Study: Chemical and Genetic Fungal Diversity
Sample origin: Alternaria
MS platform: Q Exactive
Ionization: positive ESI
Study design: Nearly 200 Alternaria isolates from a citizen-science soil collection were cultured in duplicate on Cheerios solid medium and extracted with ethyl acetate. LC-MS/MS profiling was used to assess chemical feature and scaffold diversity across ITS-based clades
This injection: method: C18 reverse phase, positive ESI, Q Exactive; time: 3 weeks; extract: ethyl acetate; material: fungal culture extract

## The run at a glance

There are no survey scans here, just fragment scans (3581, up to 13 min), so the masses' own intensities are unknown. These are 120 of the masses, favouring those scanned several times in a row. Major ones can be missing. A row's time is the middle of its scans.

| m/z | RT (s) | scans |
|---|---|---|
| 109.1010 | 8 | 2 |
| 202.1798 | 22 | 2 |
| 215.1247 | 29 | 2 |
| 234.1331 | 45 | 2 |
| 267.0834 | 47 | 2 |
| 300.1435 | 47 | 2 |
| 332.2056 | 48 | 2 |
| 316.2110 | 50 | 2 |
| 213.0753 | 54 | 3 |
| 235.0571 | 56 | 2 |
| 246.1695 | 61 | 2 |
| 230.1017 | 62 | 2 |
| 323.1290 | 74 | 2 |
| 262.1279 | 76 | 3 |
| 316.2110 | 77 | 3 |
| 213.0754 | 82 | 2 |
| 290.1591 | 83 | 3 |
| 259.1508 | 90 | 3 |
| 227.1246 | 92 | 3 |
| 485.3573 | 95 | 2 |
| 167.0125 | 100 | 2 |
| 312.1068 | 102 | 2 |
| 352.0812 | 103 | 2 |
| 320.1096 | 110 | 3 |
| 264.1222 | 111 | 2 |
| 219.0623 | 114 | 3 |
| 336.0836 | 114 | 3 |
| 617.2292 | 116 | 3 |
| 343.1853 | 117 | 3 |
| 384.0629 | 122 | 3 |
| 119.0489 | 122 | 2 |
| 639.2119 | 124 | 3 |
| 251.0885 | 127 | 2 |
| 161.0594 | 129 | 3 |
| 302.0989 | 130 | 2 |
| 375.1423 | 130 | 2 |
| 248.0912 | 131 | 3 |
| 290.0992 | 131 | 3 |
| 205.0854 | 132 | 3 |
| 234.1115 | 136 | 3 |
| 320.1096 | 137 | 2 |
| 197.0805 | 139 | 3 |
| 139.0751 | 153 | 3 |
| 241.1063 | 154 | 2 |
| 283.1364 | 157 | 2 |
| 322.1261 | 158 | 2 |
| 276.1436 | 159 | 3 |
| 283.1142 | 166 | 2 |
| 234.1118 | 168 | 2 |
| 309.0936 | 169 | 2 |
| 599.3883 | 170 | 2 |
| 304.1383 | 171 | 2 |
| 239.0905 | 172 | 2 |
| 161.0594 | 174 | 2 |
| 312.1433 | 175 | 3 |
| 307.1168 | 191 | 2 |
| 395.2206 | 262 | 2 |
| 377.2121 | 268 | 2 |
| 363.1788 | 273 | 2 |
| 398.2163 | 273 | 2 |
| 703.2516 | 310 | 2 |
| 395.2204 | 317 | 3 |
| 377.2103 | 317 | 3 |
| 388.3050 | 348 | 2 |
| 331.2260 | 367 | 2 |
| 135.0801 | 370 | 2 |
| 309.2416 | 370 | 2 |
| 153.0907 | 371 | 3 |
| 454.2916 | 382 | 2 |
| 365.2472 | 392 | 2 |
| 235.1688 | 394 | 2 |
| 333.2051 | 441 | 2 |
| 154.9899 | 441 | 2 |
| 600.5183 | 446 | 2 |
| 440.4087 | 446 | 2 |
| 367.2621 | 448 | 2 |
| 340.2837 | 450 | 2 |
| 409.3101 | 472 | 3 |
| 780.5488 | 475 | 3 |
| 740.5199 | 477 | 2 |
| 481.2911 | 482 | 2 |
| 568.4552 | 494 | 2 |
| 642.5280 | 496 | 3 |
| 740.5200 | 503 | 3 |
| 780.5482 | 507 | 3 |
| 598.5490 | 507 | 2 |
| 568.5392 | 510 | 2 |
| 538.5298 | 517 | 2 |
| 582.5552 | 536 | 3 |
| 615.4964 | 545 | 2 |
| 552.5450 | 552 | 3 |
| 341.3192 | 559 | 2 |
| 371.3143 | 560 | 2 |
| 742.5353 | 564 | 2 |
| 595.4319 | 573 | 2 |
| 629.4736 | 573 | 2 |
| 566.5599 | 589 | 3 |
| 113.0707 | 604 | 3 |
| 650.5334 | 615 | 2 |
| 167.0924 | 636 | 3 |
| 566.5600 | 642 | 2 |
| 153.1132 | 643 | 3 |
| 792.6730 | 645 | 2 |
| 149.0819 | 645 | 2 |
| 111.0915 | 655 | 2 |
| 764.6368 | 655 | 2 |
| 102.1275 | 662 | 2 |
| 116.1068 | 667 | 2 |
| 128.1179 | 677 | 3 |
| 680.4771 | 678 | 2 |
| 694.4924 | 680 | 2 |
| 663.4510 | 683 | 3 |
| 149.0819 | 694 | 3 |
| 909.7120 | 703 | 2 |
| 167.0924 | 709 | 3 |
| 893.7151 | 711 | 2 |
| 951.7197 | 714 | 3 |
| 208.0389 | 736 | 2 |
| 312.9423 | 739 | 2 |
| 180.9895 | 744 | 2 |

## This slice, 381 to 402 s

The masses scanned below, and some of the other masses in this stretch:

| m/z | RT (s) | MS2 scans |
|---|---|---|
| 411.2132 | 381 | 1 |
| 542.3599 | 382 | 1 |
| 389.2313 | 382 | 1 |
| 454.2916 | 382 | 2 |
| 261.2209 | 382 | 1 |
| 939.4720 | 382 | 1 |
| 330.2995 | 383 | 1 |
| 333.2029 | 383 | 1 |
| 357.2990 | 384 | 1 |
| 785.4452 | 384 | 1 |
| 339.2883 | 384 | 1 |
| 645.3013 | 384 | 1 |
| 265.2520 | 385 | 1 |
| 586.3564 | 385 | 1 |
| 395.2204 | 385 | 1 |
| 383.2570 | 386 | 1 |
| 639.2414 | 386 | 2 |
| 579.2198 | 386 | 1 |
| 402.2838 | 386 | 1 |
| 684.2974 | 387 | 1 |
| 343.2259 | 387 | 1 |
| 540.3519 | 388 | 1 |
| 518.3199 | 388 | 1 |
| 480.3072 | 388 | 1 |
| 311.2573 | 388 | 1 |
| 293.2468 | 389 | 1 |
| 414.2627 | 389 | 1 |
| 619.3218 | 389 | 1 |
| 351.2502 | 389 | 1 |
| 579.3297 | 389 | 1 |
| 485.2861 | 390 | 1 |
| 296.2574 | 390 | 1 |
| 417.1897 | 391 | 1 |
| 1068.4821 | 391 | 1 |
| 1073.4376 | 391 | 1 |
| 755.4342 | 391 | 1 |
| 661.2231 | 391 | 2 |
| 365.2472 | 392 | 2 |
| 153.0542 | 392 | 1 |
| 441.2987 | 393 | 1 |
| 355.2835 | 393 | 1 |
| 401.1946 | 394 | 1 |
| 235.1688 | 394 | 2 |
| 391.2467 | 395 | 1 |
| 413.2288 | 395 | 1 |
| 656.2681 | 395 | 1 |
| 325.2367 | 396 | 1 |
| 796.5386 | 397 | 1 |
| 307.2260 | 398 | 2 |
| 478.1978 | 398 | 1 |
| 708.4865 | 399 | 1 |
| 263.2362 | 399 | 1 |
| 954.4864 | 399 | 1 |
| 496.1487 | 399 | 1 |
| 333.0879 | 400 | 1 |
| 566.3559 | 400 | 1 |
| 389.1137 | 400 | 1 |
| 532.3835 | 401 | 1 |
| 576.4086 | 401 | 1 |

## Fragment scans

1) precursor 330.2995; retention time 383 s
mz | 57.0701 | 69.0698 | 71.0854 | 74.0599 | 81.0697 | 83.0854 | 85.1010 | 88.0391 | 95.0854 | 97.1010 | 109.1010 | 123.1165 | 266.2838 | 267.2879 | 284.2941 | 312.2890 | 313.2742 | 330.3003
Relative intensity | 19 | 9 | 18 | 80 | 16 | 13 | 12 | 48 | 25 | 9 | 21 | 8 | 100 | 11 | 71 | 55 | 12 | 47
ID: Tentatively 2-(hexadecylamino)-3-hydroxypropanoic acid, CCCCCCCCCCCCCCCCNC(CO)C(=O)O or a related isomer (C19H39NO3, [M+H]+).
Peak assignments:
  m/z 330.3003 C19H40NO3+ precursor
  m/z 312.2890 C19H38NO2+ (H2O lost)
  m/z 284.2941 C18H38NO+ (CH2O2 lost)
  m/z 266.2838 C18H36N+ (CH2O2 + H2O lost)
  m/z 123.1165 C9H15+
  m/z 109.1010 C8H13+
  m/z 97.1010 C7H13+
  m/z 95.0854 C7H11+
  m/z 88.0391 C3H6NO2+
  m/z 85.1010 C6H13+
  m/z 83.0854 C6H11+
  m/z 81.0697 C6H9+
  m/z 74.0599 C3H8NO+
  m/z 71.0854 C5H11+
  m/z 69.0698 C5H9+
  m/z 57.0701 C4H9+

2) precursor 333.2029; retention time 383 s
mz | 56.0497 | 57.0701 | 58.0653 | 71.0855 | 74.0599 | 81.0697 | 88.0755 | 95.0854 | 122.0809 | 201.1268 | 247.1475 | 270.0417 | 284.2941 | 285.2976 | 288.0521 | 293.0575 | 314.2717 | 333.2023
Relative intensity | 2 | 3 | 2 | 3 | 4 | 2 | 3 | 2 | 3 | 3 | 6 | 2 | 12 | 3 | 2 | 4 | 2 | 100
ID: Ion formula probably C18H30NaO4+. This scan alone may not settle the call.

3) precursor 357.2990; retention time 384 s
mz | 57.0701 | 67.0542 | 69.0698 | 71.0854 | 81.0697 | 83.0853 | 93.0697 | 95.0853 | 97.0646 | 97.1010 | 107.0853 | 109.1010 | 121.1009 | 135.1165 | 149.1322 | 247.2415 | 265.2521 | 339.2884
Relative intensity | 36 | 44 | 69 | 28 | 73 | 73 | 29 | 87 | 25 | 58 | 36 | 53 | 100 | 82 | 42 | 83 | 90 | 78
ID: Ion formula C21H41O4+; adduct and structure open. Class: Glycerolipids.
Peak assignments:
  m/z 339.2884 C21H39O3+ (H2O lost)
  m/z 265.2521 C18H33O+ (C3H8O3 lost)
  m/z 247.2415 C18H31+
  m/z 149.1322 C11H17+
  m/z 135.1165 C10H15+
  m/z 109.1010 C8H13+
  m/z 107.0853 C8H11+
  m/z 97.1010 C7H13+
  m/z 97.0646 C6H9O+
  m/z 95.0853 C7H11+
  m/z 93.0697 C7H9+
  m/z 83.0853 C6H11+
  m/z 81.0697 C6H9+
  m/z 71.0854 C5H11+
  m/z 69.0698 C5H9+
  m/z 67.0542 C5H7+
  m/z 57.0701 C4H9+

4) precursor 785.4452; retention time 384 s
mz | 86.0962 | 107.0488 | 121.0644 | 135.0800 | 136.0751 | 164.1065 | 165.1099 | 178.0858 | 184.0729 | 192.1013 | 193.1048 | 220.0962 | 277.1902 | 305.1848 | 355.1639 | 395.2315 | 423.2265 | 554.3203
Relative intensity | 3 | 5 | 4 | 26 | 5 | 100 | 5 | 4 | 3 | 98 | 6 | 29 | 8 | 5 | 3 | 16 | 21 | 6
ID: Fragments with one fitting formula: 164.1065 C10H14NO+, 136.0751 C8H10NO+, 135.0800 C9H11O+.

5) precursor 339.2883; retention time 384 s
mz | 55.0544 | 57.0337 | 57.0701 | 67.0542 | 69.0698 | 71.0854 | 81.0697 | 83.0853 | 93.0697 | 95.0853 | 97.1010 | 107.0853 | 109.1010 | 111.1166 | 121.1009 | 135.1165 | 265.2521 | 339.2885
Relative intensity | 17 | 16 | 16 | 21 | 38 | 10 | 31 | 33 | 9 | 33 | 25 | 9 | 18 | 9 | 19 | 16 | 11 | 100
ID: Ion formula C21H39O3+; adduct and structure open. Class: Glycerolipids.
Peak assignments:
  m/z 339.2885 C21H39O3+ precursor
  m/z 265.2521 C18H33O+ (C3H6O2 lost)
  m/z 135.1165 C10H15+
  m/z 111.1166 C8H15+
  m/z 109.1010 C8H13+
  m/z 107.0853 C8H11+
  m/z 97.1010 C7H13+
  m/z 95.0853 C7H11+
  m/z 93.0697 C7H9+
  m/z 83.0853 C6H11+
  m/z 81.0697 C6H9+
  m/z 71.0854 C5H11+
  m/z 69.0698 C5H9+
  m/z 67.0542 C5H7+
  m/z 57.0701 C4H9+
  m/z 57.0337 C3H5O+
  m/z 55.0544 C4H7+

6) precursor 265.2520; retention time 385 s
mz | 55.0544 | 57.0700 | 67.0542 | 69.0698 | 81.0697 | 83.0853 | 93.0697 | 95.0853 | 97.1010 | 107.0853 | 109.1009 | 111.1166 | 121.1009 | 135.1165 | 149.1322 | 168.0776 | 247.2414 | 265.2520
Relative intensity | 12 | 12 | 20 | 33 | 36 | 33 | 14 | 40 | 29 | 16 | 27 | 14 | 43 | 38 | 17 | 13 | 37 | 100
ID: Ion formula C18H33O+; adduct and structure open. Class: Fatty Acyls.
Peak assignments:
  m/z 265.2520 C18H33O+ precursor
  m/z 247.2414 C18H31+ (H2O lost)
  m/z 149.1322 C11H17+ (C7H16O lost)
  m/z 135.1165 C10H15+ (C8H18O lost)
  m/z 111.1166 C8H15+ (C10H18O lost)
  m/z 109.1009 C8H13+ (C10H20O lost)
  m/z 107.0853 C8H11+ (C10H22O lost)
  m/z 97.1010 C7H13+ (C11H20O lost)
  m/z 95.0853 C7H11+ (C11H22O lost)
  m/z 93.0697 C7H9+ (C11H24O lost)
  m/z 83.0853 C6H11+ (C12H22O lost)
  m/z 81.0697 C6H9+ (C12H24O lost)
  m/z 69.0698 C5H9+ (C13H24O lost)
  m/z 67.0542 C5H7+ (C13H26O lost)
  m/z 57.0700 C4H9+
  m/z 55.0544 C4H7+

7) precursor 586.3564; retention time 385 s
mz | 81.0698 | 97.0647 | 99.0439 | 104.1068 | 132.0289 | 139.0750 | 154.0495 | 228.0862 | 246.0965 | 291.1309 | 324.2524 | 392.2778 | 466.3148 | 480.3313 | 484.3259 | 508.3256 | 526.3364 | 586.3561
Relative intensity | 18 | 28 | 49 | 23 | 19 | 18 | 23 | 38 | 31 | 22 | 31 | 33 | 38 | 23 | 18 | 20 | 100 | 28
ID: C30H52NO10+; most likely C30H51NO10 as [M+H]+. No structure assigned.
Peak assignments:
  m/z 586.3561 C30H52NO10+ precursor
  m/z 526.3364 C28H48NO8+ (C2H4O2 lost)
  m/z 508.3256 C28H46NO7+ (C2H6O3 lost)
  m/z 484.3259 C26H46NO7+ (C4H6O3 lost)
  m/z 480.3313 C27H46NO6+ (C3H6O4 lost)
  m/z 466.3148 C26H44NO6+ (C4H8O4 lost)
  m/z 392.2778 C23H38NO4+ (C7H14O6 lost)
  m/z 324.2524 C19H34NO3+
  m/z 246.0965 C10H16NO6+
  m/z 228.0862 C10H14NO5+
  m/z 154.0495 C7H8NO3+
  m/z 139.0750 C8H11O2+
  m/z 132.0289 C4H6NO4+
  m/z 104.1068 C5H14NO+
  m/z 99.0439 C5H7O2+
  m/z 97.0647 C6H9O+
  m/z 81.0698 C6H9+

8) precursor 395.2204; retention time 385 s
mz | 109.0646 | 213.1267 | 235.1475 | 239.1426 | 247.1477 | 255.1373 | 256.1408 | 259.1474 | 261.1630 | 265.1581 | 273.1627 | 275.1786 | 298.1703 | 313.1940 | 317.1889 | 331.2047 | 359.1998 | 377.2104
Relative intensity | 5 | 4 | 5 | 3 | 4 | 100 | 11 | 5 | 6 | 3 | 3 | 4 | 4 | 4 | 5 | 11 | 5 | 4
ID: Ion formula C25H31O4+; adduct and structure open.
Peak assignments:
  m/z 377.2104 C25H29O3+ (H2O lost)
  m/z 359.1998 C25H27O2+ (2 H2O lost)
  m/z 331.2047 C24H27O+ (CH2O2 + H2O lost)
  m/z 317.1889 C23H25O+ (C2H6O3 lost)
  m/z 313.1940 C24H25+
  m/z 275.1786 C21H23+ (C4H8O4 lost)
  m/z 261.1630 C20H21+ (C5H10O4 lost)
  m/z 259.1474 C20H19+ (C5H12O4 lost)
  m/z 255.1373 C17H19O2+ (C8H12O2 lost)
  m/z 235.1475 C18H19+ (C7H12O4 lost)
  m/z 109.0646 C7H9O+

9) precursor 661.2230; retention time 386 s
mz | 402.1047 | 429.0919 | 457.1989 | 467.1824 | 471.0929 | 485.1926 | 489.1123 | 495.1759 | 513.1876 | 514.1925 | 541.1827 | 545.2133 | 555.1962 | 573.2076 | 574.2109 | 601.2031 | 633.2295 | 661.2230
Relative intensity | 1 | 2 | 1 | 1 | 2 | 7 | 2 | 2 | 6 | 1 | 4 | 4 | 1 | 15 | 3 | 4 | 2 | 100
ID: [M+Na]+ of C34H38O12; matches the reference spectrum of CC(=O)OC1(C)C(=O)C2=COC3(C=C2C(=C2C(=O)C(C)(OC(C)=O)C(=O)C4=COC5(CCCC(C)O5)CC42)C1=O)CCCC(C)O3. A positional isomer or stereoisomer could give the same spectrum.
Peak assignments:
  m/z 661.2230 C34H38NaO12+ precursor
  m/z 633.2295 C33H38NaO11+ (CO lost)
  m/z 601.2031 C32H34NaO10+ (C2H4O2 lost)
  m/z 573.2076 C31H34NaO9+ (C3H4O3 lost)
  m/z 555.1962 C31H32NaO8+ (C3H6O4 lost)
  m/z 545.2133 C30H34NaO8+ (C4H4O4 lost)
  m/z 513.1876 C29H30NaO7+ (C5H8O5 lost)
  m/z 495.1759 C29H28NaO6+ (C5H10O6 lost)
  m/z 485.1926 C28H30NaO6+ (C6H8O6 lost)
  m/z 467.1824 C28H28NaO5+ (C6H10O7 lost)

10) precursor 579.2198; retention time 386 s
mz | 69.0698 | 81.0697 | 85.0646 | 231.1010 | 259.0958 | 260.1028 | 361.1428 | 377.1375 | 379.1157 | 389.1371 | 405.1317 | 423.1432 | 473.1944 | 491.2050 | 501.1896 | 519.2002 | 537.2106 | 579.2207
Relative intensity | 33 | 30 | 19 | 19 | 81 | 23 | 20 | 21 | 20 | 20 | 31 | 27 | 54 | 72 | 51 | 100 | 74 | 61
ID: C32H35O10+; most likely C32H34O10 as [M+H]+. No structure assigned.
Peak assignments:
  m/z 579.2207 C32H35O10+ precursor
  m/z 537.2106 C30H33O9+ (C2H2O lost)
  m/z 519.2002 C30H31O8+ (C2H4O2 lost)
  m/z 501.1896 C30H29O7+ (C2H6O3 lost)
  m/z 491.2050 C29H31O7+ (C3H4O3 lost)
  m/z 473.1944 C29H29O6+ (C3H6O4 lost)
  m/z 423.1432 C24H23O7+ (C8H12O3 lost)
  m/z 405.1317 C24H21O6+ (C8H14O4 lost)
  m/z 389.1371 C24H21O5+ (C8H14O5 lost)
  m/z 379.1157 C22H19O6+
  m/z 377.1375 C23H21O5+
  m/z 361.1428 C23H21O4+
  m/z 260.1028 C15H16O4+•
  m/z 259.0958 C15H15O4+
  m/z 231.1010 C14H15O3+
  m/z 85.0646 C5H9O+
  m/z 81.0697 C6H9+
  m/z 69.0698 C5H9+

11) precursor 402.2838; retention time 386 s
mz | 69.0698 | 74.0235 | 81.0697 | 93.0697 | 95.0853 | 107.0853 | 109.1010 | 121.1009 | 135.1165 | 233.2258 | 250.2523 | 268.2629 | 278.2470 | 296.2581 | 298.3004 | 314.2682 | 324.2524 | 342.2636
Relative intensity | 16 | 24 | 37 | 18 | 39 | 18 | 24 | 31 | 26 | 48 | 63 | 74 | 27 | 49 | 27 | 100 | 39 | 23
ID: C21H40NO6+; most likely C21H39NO6 as [M+H]+. No structure assigned.
Peak assignments:
  m/z 342.2636 C19H36NO4+ (C2H4O2 lost)
  m/z 324.2524 C19H34NO3+ (C2H6O3 lost)
  m/z 314.2682 C18H36NO3+ (C3H4O3 lost)
  m/z 296.2581 C18H34NO2+ (C3H6O4 lost)
  m/z 278.2470 C18H32NO+ (C3H8O5 lost)
  m/z 268.2629 C17H34NO+ (C4H6O5 lost)
  m/z 250.2523 C17H32N+ (C4H8O6 lost)
  m/z 233.2258 C17H29+ (C4H11NO6 lost)
  m/z 135.1165 C10H15+
  m/z 109.1010 C8H13+
  m/z 107.0853 C8H11+
  m/z 95.0853 C7H11+
  m/z 93.0697 C7H9+
  m/z 81.0697 C6H9+
  m/z 74.0235 C2H4NO2+
  m/z 69.0698 C5H9+

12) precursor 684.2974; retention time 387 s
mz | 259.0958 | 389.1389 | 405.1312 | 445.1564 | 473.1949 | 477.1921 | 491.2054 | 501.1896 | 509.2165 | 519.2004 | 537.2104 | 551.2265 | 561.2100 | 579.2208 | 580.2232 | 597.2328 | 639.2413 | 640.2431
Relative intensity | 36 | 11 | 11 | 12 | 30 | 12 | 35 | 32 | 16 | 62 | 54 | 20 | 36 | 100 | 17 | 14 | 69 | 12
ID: Neutral losses: C2H7N to 639.2413.

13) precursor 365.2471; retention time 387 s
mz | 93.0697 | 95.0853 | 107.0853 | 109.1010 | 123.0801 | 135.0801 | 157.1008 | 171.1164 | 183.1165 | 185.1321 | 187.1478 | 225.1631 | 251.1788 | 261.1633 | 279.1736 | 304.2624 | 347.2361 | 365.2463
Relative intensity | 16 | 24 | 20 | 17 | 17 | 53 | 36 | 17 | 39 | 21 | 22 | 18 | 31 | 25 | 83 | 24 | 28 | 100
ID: Ion formula probably C25H33O2+. Another ion of the same compound would help confirm this.
Peak assignments:
  m/z 365.2463 C25H33O2+ precursor
  m/z 347.2361 C25H31O+ (H2O lost)
  m/z 279.1736 C20H23O+ (C5H10O lost)
  m/z 261.1633 C20H21+ (C5H12O2 lost)
  m/z 251.1788 C19H23+ (C6H10O2 lost)
  m/z 225.1631 C17H21+ (C8H12O2 lost)
  m/z 187.1478 C14H19+ (C11H14O2 lost)
  m/z 185.1321 C14H17+ (C11H16O2 lost)
  m/z 183.1165 C14H15+ (C11H18O2 lost)
  m/z 171.1164 C13H15+ (C12H18O2 lost)
  m/z 157.1008 C12H13+
  m/z 135.0801 C9H11O+
  m/z 123.0801 C8H11O+
  m/z 109.1010 C8H13+
  m/z 107.0853 C8H11+
  m/z 95.0853 C7H11+
  m/z 93.0697 C7H9+

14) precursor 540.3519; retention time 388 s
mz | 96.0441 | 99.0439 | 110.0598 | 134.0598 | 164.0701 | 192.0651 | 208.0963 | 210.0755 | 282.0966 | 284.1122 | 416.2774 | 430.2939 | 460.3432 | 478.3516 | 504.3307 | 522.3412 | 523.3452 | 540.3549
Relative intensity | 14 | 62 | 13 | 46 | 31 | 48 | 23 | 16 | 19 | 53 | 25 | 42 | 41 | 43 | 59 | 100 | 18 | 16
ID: Ion formula probably C29H50NO8+.
Peak assignments:
  m/z 540.3549 C29H50NO8+ precursor
  m/z 522.3412 C29H48NO7+ (H2O lost)
  m/z 504.3307 C29H46NO6+ (2 H2O lost)
  m/z 478.3516 C28H48NO5+ (CH2O3 lost)
  m/z 430.2939 C26H40NO4+
  m/z 284.1122 C13H18NO6+
  m/z 282.0966 C13H16NO6+
  m/z 210.0755 C10H12NO4+
  m/z 208.0963 C11H14NO3+
  m/z 192.0651 C10H10NO3+
  m/z 164.0701 C9H10NO2+
  m/z 134.0598 C8H8NO+
  m/z 110.0598 C6H8NO+
  m/z 99.0439 C5H7O2+
  m/z 96.0441 C5H6NO+

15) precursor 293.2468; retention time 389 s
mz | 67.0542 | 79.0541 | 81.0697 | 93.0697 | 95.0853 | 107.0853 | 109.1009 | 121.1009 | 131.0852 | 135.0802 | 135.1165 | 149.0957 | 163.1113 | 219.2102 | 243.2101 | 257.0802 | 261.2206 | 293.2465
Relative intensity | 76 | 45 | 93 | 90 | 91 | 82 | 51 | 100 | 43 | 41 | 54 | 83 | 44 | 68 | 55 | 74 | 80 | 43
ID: Ion formula C19H33O2+; adduct and structure open. Class: Fatty Acyls.
Peak assignments:
  m/z 293.2465 C19H33O2+ precursor
  m/z 261.2206 C18H29O+ (CH4O lost)
  m/z 243.2101 C18H27+
  m/z 219.2102 C16H27+ (C3H6O2 lost)
  m/z 163.1113 C11H15O+ (C8H18O lost)
  m/z 149.0957 C10H13O+ (C9H20O lost)
  m/z 135.1165 C10H15+ (C9H18O2 lost)
  m/z 135.0802 C9H11O+ (C10H22O lost)
  m/z 131.0852 C10H11+
  m/z 109.1009 C8H13+ (C11H20O2 lost)
  m/z 107.0853 C8H11+ (C11H22O2 lost)
  m/z 95.0853 C7H11+ (C12H22O2 lost)
  m/z 93.0697 C7H9+
  m/z 81.0697 C6H9+
  m/z 79.0541 C6H7+
  m/z 67.0542 C5H7+

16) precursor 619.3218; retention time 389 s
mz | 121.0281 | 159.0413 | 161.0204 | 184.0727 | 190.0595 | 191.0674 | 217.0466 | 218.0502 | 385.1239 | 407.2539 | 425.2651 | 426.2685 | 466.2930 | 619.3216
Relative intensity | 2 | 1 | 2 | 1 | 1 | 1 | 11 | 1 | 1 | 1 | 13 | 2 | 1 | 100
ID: C35H48NaO8+; most likely C35H48O8 as [M+Na]+. No structure assigned.
Peak assignments:
  m/z 619.3216 C35H48NaO8+ precursor
  m/z 425.2651 C25H38NaO4+ (C10H10O4 lost)
  m/z 407.2539 C25H36NaO3+
  m/z 385.1239 C19H22NaO7+
  m/z 217.0466 C10H10NaO4+
  m/z 191.0674 C9H12NaO3+
  m/z 161.0204 C7H6NaO3+
  m/z 159.0413 C8H8NaO2+
  m/z 121.0281 C7H5O2+

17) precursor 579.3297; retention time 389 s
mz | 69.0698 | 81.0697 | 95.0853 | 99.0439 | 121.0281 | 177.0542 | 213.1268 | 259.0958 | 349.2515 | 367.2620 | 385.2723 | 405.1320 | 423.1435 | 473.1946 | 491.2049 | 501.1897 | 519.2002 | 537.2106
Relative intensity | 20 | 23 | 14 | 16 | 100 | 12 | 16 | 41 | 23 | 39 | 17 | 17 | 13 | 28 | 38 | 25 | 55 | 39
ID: Ion formula probably C35H47O7+.
Peak assignments:
  m/z 423.1435 C24H23O7+ (C11H24 lost)
  m/z 385.2723 C25H37O3+ (C10H10O4 lost)
  m/z 367.2620 C25H35O2+
  m/z 349.2515 C25H33O+
  m/z 259.0958 C15H15O4+
  m/z 213.1268 C15H17O+
  m/z 177.0542 C10H9O3+
  m/z 121.0281 C7H5O2+
  m/z 99.0439 C5H7O2+
  m/z 95.0853 C7H11+
  m/z 81.0697 C6H9+
  m/z 69.0698 C5H9+

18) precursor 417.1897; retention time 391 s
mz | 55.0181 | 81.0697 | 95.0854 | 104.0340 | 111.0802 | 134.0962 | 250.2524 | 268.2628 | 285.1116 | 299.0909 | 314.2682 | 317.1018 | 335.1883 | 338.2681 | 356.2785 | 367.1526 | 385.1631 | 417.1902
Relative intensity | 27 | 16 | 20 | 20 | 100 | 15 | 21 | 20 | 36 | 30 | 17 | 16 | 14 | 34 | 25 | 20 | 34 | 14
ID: Ion formula probably C23H29O7+.
Peak assignments:
  m/z 417.1902 C23H29O7+ precursor
  m/z 385.1631 C22H25O6+ (CH4O lost)
  m/z 367.1526 C22H23O5+
  m/z 317.1018 C17H17O6+ (C6H12O lost)
  m/z 299.0909 C17H15O5+ (C6H14O2 lost)
  m/z 285.1116 C17H17O4+ (C6H12O3 lost)
  m/z 111.0802 C7H11O+
  m/z 95.0854 C7H11+
  m/z 81.0697 C6H9+
  m/z 55.0181 C3H3O+

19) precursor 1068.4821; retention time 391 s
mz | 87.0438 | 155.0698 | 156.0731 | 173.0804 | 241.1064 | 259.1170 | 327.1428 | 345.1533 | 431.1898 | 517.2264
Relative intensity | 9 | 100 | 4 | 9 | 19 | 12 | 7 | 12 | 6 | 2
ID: C48H78NO25+; most likely C48H74O25 as [M+NH4]+. No structure assigned. Class: Carboxylic acids and derivatives.
Peak assignments:
  m/z 431.1898 C20H31O10+
  m/z 345.1533 C16H25O8+
  m/z 327.1428 C16H23O7+
  m/z 259.1170 C12H19O6+
  m/z 241.1064 C12H17O5+
  m/z 173.0804 C8H13O4+
  m/z 155.0698 C8H11O3+
  m/z 87.0438 C4H7O2+
Structure candidates for C48H74O25 [M+NH4]+, most likely first:
  21% CC(O)CC(=O)OC(C)CC(=O)OC(C)CC(=O)OC(C)CC(=O)OC(C)CC(=O)OC(C)CC(=O)OC(C)CC(=O)OC(C)CC(=O)OC(C)CC(=O)OC(C)CC(=O)OC(C)CC(=O)OC(C)CC(=O)O (in silico)
  79% none of these

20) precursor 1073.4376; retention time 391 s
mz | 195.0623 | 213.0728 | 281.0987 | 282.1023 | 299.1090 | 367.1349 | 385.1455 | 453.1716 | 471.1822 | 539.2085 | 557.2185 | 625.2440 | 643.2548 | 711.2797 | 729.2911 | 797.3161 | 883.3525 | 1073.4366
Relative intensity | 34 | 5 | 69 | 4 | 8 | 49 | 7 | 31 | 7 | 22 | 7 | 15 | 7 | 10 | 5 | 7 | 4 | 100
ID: Comes out with scan 19, and the two masses fit one molecule, C48H74O25, as [M+NH4]+ there and [M+Na]+ here. The ion is then C48H74NaO25+.
Peak assignments:
  m/z 1073.4366 C48H74NaO25+ precursor
  m/z 883.3525 C40H60NaO20+ (C8H14O5 lost)
  m/z 797.3161 C36H54NaO18+
  m/z 729.2911 C32H50NaO17+
  m/z 711.2797 C32H48NaO16+
  m/z 643.2548 C28H44NaO15+
  m/z 625.2440 C28H42NaO14+
  m/z 471.1822 C20H32NaO11+
  m/z 453.1716 C20H30NaO10+
  m/z 385.1455 C16H26NaO9+
  m/z 367.1349 C16H24NaO8+
  m/z 299.1090 C12H20NaO7+
  m/z 281.0987 C12H18NaO6+
  m/z 213.0728 C8H14NaO5+
  m/z 195.0623 C8H12NaO4+
Structure candidates for C48H74O25 [M+Na]+, most likely first:
  22% CC(O)CC(=O)OC(C)CC(=O)OC(C)CC(=O)OC(C)CC(=O)OC(C)CC(=O)OC(C)CC(=O)OC(C)CC(=O)OC(C)CC(=O)OC(C)CC(=O)OC(C)CC(=O)OC(C)CC(=O)OC(C)CC(=O)O (in silico)
  78% none of these

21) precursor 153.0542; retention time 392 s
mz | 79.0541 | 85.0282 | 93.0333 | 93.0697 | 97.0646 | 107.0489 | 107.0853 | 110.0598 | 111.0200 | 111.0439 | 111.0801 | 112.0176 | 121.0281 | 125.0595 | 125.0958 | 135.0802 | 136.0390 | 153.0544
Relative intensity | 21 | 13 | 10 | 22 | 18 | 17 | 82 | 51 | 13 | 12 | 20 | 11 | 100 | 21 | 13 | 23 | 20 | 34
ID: C8H9O3+; most likely C8H8O3 as [M+H]+. No structure assigned.
Peak assignments:
  m/z 153.0544 C8H9O3+ precursor
  m/z 125.0595 C7H9O2+ (CO lost)
  m/z 121.0281 C7H5O2+ (CH4O lost)
  m/z 111.0439 C6H7O2+ (C2H2O lost)
  m/z 107.0489 C7H7O+ (CH2O2 lost)
  m/z 97.0646 C6H9O+ (C2O2 lost)
  m/z 93.0333 C6H5O+ (C2H4O2 lost)
  m/z 85.0282 C4H5O2+ (C4H4O lost)
  m/z 79.0541 C6H7+ (C2H2O3 lost)

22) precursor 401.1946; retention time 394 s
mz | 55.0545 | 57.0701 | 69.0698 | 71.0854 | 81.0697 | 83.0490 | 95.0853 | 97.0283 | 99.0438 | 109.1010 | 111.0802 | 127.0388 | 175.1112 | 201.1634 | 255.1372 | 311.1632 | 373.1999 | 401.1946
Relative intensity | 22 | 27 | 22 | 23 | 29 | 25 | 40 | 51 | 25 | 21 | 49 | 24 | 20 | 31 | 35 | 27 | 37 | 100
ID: Ion formula C23H29O6+; adduct and structure open.
Peak assignments:
  m/z 401.1946 C23H29O6+ precursor
  m/z 373.1999 C22H29O5+ (CO lost)
  m/z 311.1632 C20H23O3+ (C3H6O3 lost)
  m/z 255.1372 C17H19O2+ (C6H10O4 lost)
  m/z 201.1634 C15H21+
  m/z 175.1112 C12H15O+
  m/z 127.0388 C6H7O3+
  m/z 111.0802 C7H11O+
  m/z 109.1010 C8H13+
  m/z 99.0438 C5H7O2+
  m/z 97.0283 C5H5O2+
  m/z 95.0853 C7H11+
  m/z 83.0490 C5H7O+
  m/z 81.0697 C6H9+
  m/z 71.0854 C5H11+
  m/z 69.0698 C5H9+
  m/z 57.0701 C4H9+
  m/z 55.0545 C4H7+

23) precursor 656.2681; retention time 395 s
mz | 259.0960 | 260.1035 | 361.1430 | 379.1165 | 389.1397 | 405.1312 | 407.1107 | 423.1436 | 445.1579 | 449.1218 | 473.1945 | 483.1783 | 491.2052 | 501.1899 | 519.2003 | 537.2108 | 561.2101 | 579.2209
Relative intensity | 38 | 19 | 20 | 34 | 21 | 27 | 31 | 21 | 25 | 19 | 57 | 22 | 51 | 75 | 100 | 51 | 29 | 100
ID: Elutes with scan 9, and together they fit one molecule, C34H38O12, as [M+Na]+ there and [M+NH4]+ here. The ion is then C34H42NO12+.
Peak assignments:
  m/z 579.2209 C32H35O10+ (C2H7NO2 lost)
  m/z 561.2101 C32H33O9+
  m/z 537.2108 C30H33O9+ (C4H9NO3 lost)
  m/z 519.2003 C30H31O8+ (C4H11NO4 lost)
  m/z 491.2052 C29H31O7+ (C5H11NO5 lost)
  m/z 473.1945 C29H29O6+ (C5H13NO6 lost)
  m/z 449.1218 C25H21O8+
  m/z 445.1579 C19H27NO11+•
  m/z 423.1436 C24H23O7+
  m/z 407.1107 C23H19O7+
  m/z 405.1312 C24H21O6+
  m/z 379.1165 C22H19O6+
  m/z 361.1430 C23H21O4+
  m/z 260.1035 C15H16O4+•
  m/z 259.0960 C15H15O4+

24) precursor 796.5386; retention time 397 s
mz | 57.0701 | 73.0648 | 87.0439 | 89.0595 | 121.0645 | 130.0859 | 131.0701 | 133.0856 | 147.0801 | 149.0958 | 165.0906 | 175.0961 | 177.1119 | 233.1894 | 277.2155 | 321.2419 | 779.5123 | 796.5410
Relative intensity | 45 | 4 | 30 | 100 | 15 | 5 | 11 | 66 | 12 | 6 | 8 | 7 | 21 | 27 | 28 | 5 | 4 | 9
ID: C40H78NO14+; most likely C40H74O14 as [M+NH4]+. No structure assigned. Class: Benzene and substituted derivatives.
Peak assignments:
  m/z 796.5410 C40H78NO14+ precursor
  m/z 779.5123 C40H75O14+ (NH3 lost)
  m/z 321.2419 C20H33O3+
  m/z 277.2155 C18H29O2+
  m/z 233.1894 C16H25O+
  m/z 177.1119 C8H17O4+
  m/z 175.0961 C8H15O4+
  m/z 165.0906 C10H13O2+
  m/z 149.0958 C10H13O+
  m/z 147.0801 C10H11O+
  m/z 133.0856 C6H13O3+
  m/z 131.0701 C6H11O3+
  m/z 121.0645 C8H9O+
  m/z 89.0595 C4H9O2+
  m/z 87.0439 C4H7O2+
  m/z 57.0701 C4H9+
Structure candidates for C40H74O14 [M+NH4]+, most likely first:
  48% Triton X-100.13, CC(C)(C)CC(C)(C)c1ccc(OCCOCCOCCOCCOCCOCCOCCOCCOCCOCCOCCOCCOCCO)cc1
  15% CCCCCCCCc1ccc(OCCOCCOCCOCCOCCOCCOCCOCCOCCOCCOCCOCCOCCO)cc1
  37% none of these

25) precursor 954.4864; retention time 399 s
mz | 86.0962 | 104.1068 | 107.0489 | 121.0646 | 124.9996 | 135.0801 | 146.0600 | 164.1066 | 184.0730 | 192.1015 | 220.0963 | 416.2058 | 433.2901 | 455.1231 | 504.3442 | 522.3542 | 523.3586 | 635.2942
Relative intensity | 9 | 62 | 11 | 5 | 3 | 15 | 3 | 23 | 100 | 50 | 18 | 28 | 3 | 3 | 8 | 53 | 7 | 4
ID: Fragments with one fitting formula: 164.1066 C10H14NO+, 135.0801 C9H11O+, 107.0489 C7H7O+, 104.1068 C5H14NO+, 86.0962 C5H12N+. Often a marker: 104.1068 (choline); isomers are possible.

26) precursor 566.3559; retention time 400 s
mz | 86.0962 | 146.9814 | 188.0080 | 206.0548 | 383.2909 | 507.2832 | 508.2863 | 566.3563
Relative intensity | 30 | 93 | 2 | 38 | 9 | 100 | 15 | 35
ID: Ion formula C29H54NNaO6P+; adduct and structure open. Another ion of the same compound would help confirm this.
Peak assignments:
  m/z 566.3563 C29H54NNaO6P+ precursor
  m/z 507.2832 C26H45NaO6P+ (C3H9N lost)
  m/z 206.0548 C5H14NNaO4P+
  m/z 146.9814 C2H5NaO4P+
  m/z 86.0962 C5H12N+

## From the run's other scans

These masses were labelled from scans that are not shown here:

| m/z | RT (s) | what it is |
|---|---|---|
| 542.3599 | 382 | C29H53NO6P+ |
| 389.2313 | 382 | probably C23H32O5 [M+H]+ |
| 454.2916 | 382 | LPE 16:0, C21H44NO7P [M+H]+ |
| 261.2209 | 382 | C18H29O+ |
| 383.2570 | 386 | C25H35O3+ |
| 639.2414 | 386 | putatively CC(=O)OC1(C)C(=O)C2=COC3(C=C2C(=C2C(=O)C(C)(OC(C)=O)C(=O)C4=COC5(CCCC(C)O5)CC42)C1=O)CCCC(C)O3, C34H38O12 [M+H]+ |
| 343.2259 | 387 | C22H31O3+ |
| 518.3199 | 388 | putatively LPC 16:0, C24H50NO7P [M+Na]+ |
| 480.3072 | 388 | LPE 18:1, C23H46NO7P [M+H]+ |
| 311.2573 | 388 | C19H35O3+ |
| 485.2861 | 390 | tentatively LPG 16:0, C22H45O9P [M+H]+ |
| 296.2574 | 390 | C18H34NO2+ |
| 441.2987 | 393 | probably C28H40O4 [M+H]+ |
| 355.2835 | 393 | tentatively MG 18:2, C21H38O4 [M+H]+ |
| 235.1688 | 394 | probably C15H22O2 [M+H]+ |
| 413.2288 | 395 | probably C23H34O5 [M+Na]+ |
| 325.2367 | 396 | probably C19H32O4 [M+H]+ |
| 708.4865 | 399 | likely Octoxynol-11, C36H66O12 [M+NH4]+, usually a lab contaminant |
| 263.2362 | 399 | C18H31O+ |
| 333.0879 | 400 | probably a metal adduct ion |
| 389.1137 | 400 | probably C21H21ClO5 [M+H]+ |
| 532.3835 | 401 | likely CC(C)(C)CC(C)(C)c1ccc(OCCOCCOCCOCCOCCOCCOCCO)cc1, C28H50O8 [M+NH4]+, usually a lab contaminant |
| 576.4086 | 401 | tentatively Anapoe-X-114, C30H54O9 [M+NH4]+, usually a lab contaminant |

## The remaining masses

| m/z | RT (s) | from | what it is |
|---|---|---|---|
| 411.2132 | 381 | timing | probably [M+Na]+ of the molecule that gives 389.2313 (C23H32O5) |
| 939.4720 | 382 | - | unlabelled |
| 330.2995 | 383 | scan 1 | tentatively 2-(hexadecylamino)-3-hydroxypropanoic acid or an isomer, C19H39NO3 [M+H]+ |
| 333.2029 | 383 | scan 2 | tentatively C18H30NaO4+ |
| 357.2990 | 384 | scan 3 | C21H41O4+ |
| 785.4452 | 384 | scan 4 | unlabelled |
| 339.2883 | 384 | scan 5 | C21H39O3+ |
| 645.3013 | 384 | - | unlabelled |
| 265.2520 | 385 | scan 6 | C18H33O+ |
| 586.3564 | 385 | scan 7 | probably C30H51NO10 [M+H]+ |
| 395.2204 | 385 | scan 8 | C25H31O4+ |
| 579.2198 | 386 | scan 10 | probably C32H34O10 [M+H]+ |
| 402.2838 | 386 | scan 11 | probably C21H39NO6 [M+H]+ |
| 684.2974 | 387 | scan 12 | unlabelled |
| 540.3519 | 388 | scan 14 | tentatively C29H50NO8+ |
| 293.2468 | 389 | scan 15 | C19H33O2+ |
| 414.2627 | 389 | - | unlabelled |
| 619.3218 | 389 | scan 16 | probably C35H48O8 [M+Na]+ |
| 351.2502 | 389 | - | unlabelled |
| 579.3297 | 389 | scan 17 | tentatively C35H47O7+ |
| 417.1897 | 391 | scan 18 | tentatively C23H29O7+ |
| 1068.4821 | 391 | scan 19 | probably C48H74O25 [M+NH4]+ |
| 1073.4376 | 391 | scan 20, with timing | probably [M+Na]+ of the molecule that gives 1068.4821 (C48H74O25) |
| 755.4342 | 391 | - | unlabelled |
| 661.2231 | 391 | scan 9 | putatively CC(=O)OC1(C)C(=O)C2=COC3(C=C2C(=C2C(=O)C(C)(OC(C)=O)C(=O)C4=COC5(CCCC(C)O5)CC42)C1=O)CCCC(C)O3, C34H38O12 [M+Na]+ |
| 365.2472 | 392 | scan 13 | tentatively C25H33O2+ |
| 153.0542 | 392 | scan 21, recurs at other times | probably C8H8O3 [M+H]+ (perhaps background, or a peak's tail) |
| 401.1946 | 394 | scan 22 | C23H29O6+ |
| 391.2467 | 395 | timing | probably [M+H]+ of the molecule that gives 413.2288 (C23H34O5) |
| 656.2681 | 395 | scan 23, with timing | probably [M+NH4]+ of the molecule that gives 661.2231 (C34H38O12) |
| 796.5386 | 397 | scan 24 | probably C40H74O14 [M+NH4]+ |
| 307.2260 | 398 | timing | probably [M+H-H2O]+ of the molecule that gives 325.2367 (C19H32O4) |
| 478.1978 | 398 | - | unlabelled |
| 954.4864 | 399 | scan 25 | unlabelled |
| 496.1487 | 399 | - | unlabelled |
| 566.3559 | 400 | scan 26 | probably C29H54NNaO6P+ |

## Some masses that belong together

- At 382 s, 2 masses probably come from one molecule, C23H32O5: 389.2313 [M+H]+ and 411.2132 [M+Na]+.
- At 391 s, 2 masses probably come from one molecule, C48H74O25: 1068.4821 [M+NH4]+ and 1073.4376 [M+Na]+.
- At 391 s, 2 masses probably come from one molecule, putatively CC(=O)OC1(C)C(=O)C2=COC3(C=C2C(=C2C(=O)C(C)(OC(C)=O)C(=O)C4=COC5(CCCC(C)O5)CC42)C1=O)CCCC(C)O3 (C34H38O12): 661.2231 [M+Na]+ and 656.2681 [M+NH4]+.
- At 395 s, 2 masses probably come from one molecule, C23H34O5: 413.2288 [M+Na]+ and 391.2467 [M+H]+.
- At 396 s, 2 masses probably come from one molecule, C19H32O4: 325.2367 [M+H]+ and 307.2260 [M+H-H2O]+.